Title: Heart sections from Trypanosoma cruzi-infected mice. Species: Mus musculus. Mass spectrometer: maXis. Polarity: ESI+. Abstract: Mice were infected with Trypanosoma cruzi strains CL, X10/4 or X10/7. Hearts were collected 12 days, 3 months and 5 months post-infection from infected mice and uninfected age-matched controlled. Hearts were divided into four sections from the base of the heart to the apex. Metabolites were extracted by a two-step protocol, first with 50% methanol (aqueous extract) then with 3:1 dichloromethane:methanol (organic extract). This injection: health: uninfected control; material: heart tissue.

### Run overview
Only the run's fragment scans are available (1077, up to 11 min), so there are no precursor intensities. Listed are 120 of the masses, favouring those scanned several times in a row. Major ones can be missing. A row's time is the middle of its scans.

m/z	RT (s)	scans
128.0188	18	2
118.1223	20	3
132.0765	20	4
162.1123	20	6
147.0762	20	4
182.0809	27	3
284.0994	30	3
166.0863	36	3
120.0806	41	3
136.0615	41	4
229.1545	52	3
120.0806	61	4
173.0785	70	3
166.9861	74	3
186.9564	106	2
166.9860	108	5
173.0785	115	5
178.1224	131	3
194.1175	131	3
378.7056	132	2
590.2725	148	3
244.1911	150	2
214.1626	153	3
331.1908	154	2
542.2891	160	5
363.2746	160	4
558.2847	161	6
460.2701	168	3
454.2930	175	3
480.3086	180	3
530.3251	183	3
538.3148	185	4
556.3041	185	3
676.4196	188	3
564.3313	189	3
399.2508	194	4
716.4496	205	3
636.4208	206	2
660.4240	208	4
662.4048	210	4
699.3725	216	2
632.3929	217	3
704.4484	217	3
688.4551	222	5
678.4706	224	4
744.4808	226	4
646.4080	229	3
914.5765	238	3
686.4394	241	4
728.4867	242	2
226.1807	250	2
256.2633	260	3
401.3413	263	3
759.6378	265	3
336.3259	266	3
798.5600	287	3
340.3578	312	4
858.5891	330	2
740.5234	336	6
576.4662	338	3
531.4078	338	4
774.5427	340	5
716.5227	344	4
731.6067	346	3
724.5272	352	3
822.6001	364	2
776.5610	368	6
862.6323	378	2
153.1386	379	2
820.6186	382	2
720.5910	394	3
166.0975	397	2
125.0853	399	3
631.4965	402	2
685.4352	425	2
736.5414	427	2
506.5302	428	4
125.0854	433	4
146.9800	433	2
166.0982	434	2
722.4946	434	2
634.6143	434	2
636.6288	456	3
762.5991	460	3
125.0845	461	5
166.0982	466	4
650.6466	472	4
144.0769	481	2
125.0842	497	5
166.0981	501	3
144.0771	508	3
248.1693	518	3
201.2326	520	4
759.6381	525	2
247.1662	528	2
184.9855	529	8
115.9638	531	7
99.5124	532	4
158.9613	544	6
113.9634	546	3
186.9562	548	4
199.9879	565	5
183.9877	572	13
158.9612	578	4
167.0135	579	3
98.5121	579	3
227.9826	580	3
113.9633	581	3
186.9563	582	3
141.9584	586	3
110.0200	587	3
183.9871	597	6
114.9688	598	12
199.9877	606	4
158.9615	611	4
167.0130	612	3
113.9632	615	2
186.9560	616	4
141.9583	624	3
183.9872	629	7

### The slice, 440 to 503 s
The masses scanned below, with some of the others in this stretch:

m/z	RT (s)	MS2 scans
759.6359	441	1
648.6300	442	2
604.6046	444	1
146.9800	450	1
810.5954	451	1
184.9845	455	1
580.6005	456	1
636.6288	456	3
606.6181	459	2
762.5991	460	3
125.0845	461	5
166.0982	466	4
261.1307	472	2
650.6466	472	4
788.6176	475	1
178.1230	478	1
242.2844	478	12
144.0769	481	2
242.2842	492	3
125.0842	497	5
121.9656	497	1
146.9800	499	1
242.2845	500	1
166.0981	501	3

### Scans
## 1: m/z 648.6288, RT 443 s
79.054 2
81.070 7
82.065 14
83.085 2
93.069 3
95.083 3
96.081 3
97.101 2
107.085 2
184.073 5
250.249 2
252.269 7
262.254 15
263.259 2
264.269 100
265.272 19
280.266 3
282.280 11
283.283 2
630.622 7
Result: ceramide; Cer 18:1;O2/24:1; C42H81NO3; [M+H]+.
Fragment ions: 81.070: C6H9+ | 82.065: C5H8N+ | 252.269: C17H34N+ | 262.254: C18H32N+ | 264.269: C18H34N+ | 282.280: C18H36NO+ | 630.622: C42H80NO2+ (loss of H2O)

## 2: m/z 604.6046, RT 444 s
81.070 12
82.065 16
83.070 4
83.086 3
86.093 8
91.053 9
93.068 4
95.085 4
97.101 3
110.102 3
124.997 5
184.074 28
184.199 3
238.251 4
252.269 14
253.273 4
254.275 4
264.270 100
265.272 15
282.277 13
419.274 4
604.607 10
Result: Fragments are those of a ceramide. Mass fits Cer 18:1;O2/22:0, C40H79NO3, as [M+H-H2O]+.
Fragment ions: 81.070: C6H9+ | 82.065: C5H8N+ | 91.053: C7H7+ | 95.085: C7H11+ | 252.269: C17H34N+ | 264.270: C18H34N+ | 282.277: C18H36NO+ | 604.607: C40H78NO2+ precursor

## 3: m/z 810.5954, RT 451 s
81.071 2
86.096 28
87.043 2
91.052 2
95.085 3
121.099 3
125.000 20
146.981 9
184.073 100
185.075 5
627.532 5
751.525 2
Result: Likely formula C46H84NO8P ([M+H]+, ion C46H85NO8P+). (p = 0.92). Likely class: Glycerophospholipids.
Fragment ions: 86.096: C5H12N+ | 627.532: C41H71O4+ (loss of C5H14NO4P)

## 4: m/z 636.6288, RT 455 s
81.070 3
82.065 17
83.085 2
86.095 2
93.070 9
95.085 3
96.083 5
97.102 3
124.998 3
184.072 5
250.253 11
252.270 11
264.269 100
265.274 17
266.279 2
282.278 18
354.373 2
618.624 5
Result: Cer 18:1;O2/23:0, C41H81NO3, [M+H]+; ceramide by its class-specific fragments. Double-bond positions are not determined.
Fragment ions: 82.065: C5H8N+ | 93.070: C7H9+ | 250.253: C17H32N+ | 252.270: C17H34N+ | 264.269: C18H34N+ | 282.278: C18H36NO+

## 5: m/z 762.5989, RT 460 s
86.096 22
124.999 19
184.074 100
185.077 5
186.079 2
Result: Lipid: PC 34:0 (C42H84NO8P, [M+H]+).
Fragment ions: 86.096: C5H12N+

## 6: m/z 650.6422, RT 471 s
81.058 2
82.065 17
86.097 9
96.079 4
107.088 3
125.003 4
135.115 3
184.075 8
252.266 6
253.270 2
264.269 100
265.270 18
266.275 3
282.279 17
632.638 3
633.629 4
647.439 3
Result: Lipid: Cer 18:1;O2/24:0 (C42H83NO3, [M+H]+).
Fragment ions: 82.065: C5H8N+ | 252.266: C17H34N+ | 264.269: C18H34N+ | 282.279: C18H36NO+

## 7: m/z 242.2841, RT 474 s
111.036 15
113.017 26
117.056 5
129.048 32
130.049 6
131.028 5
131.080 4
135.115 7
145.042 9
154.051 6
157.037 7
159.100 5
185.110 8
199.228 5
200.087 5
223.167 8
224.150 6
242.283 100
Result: The ion is C16H36N+. A better scan would help confirm this.

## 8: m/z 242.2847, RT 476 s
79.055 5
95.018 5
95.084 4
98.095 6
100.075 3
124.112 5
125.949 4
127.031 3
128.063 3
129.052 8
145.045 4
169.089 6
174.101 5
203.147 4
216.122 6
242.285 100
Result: The ion is C16H36N+. A better scan would help confirm this.

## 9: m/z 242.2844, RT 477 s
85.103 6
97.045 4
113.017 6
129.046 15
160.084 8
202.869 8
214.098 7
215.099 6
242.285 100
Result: Tentative composition C16H36N+.

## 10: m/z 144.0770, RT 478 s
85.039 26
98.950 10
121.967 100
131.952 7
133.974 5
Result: Tentative composition C5H10N3O2+. Much of the strong signal is not assigned to this ion.

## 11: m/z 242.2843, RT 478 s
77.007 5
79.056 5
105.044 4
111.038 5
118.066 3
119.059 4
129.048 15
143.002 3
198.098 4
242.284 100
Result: Tentative composition C16H36N+.

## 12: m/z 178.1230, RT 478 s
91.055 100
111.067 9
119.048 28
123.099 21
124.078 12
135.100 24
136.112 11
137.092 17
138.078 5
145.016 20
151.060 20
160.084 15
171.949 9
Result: Likely formula C11H15NO ([M+H]+, ion C11H16NO+). (p = 0.90).
Fragment ions: 91.055: C7H7+ (loss of C4H9NO) | 119.048: C8H7O+ (loss of C3H9N) | 136.112: C9H14N+ (loss of C2H2O)

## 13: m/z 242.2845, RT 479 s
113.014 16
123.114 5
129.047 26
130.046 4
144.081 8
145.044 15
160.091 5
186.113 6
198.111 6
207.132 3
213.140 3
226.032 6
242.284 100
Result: The ion is C16H36N+. A better scan would help confirm this.

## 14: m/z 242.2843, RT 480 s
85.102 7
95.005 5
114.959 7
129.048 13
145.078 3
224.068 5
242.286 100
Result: Tentative composition C16H36N+.

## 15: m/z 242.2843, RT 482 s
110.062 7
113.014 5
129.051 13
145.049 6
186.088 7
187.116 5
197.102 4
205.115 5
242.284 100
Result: Tentative composition C16H36N+.

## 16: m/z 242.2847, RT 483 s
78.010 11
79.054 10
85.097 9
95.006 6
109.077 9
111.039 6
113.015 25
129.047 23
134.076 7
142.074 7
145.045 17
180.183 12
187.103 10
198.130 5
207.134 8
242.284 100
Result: The ion is C16H36N+. A better scan would help confirm this.

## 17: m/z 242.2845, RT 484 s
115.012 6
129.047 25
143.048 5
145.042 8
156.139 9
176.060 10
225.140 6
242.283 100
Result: Tentative composition C16H36N+.

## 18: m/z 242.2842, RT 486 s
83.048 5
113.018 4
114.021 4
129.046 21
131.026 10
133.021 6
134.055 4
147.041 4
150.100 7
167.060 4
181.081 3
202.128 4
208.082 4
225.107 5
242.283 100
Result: Tentative composition C16H36N+.

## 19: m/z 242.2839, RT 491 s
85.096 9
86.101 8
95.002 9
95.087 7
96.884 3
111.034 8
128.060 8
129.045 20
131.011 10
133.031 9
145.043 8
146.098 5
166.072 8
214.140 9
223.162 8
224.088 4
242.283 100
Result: Tentative composition C16H36N+. A better scan would help confirm this.

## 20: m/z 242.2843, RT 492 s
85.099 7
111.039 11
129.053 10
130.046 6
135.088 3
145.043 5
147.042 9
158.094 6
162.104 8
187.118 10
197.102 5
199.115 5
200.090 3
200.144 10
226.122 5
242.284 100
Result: Tentative composition C16H36N+.

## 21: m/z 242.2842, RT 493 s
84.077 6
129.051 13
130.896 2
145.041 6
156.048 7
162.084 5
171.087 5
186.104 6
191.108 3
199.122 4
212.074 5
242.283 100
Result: Tentative composition C16H36N+.

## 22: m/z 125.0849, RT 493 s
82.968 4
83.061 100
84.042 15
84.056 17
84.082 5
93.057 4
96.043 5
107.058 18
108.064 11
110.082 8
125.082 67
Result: Unknown.

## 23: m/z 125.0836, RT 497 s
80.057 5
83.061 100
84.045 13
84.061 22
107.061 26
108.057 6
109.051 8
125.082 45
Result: Likely formula C5H8N4 ([M+H]+, ion C5H9N4+). A better scan would help confirm this. (p = 0.74).
Possible structures for C5H8N4 [M+H]+ (probability): 4,6-dimethyl-1,3,5-triazin-2-amine, Cc1nc(C)nc(N)n1, p=0.16 | none of these, p=0.84
Fragment ions: 83.061: C4H7N2+ (loss of CH2N2) | 109.051: C4H5N4+ (loss of CH4) | 125.082: C5H9N4+ precursor

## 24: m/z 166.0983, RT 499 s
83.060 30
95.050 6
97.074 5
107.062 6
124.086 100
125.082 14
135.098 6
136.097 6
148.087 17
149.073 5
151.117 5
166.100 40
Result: Likely formula C8H11N3O ([M+H]+, ion C8H12N3O+). (p = 0.82).
Possible structures for C8H11N3O [M+H]+ (probability): N-(2,4-diaminophenyl)acetamide, CC(=O)Nc1ccc(N)cc1N, p=0.06 | CC(=O)Nc1ccc(C)c(N)n1 (in silico), p=0.05 | CC(=O)Nc1nc(N)ccc1C (in silico), p=0.04 | CC(=O)Nc1cc(C)cc(N)n1 (in silico), p=0.04 | none of these, p=0.81
Fragment ions: 83.060: C4H7N2+ (loss of C4H5NO) | 95.050: C6H7O+ (loss of C2H5N3) | 124.086: C6H10N3+ (loss of C2H2O) | 148.087: C8H10N3+ (loss of H2O)

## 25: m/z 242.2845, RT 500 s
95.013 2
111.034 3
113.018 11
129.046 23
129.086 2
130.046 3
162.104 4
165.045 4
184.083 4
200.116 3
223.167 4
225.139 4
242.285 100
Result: Tentative composition C16H36N+.

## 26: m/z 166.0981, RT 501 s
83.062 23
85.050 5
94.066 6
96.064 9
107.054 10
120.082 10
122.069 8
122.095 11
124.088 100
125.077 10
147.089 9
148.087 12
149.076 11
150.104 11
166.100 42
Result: Likely formula C8H11N3O ([M+H]+, ion C8H12N3O+).

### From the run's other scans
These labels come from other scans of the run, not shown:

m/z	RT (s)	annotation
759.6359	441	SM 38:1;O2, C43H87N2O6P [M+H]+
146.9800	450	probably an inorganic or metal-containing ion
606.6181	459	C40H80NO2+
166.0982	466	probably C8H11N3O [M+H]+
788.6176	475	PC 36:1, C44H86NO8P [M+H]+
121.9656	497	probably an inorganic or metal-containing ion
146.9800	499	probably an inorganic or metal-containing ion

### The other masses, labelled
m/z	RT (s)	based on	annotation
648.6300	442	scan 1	Cer 18:1;O2/24:1, C42H81NO3 [M+H]+
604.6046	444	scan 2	Cer 18:1;O2/22:0, C40H79NO3 [M+H-H2O]+
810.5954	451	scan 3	probably C46H84NO8P [M+H]+
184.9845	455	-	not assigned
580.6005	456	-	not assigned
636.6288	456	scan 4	Cer 18:1;O2/23:0, C41H81NO3 [M+H]+
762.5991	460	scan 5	PC 34:0, C42H84NO8P [M+H]+
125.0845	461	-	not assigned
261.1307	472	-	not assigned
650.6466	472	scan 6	Cer 18:1;O2/24:0, C42H83NO3 [M+H]+
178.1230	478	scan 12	probably C11H15NO [M+H]+
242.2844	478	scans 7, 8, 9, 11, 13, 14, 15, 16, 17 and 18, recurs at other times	probably C16H36N+ (perhaps background, or a peak's tail)
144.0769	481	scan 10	tentatively C5H10N3O2+ (the spectrum may be mixed)
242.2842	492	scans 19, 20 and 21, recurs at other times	tentatively C16H36N+ (perhaps background, or a peak's tail)
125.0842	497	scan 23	probably C5H8N4 [M+H]+
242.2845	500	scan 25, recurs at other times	tentatively C16H36N+ (perhaps background, or a peak's tail)
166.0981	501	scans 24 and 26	probably C8H11N3O [M+H]+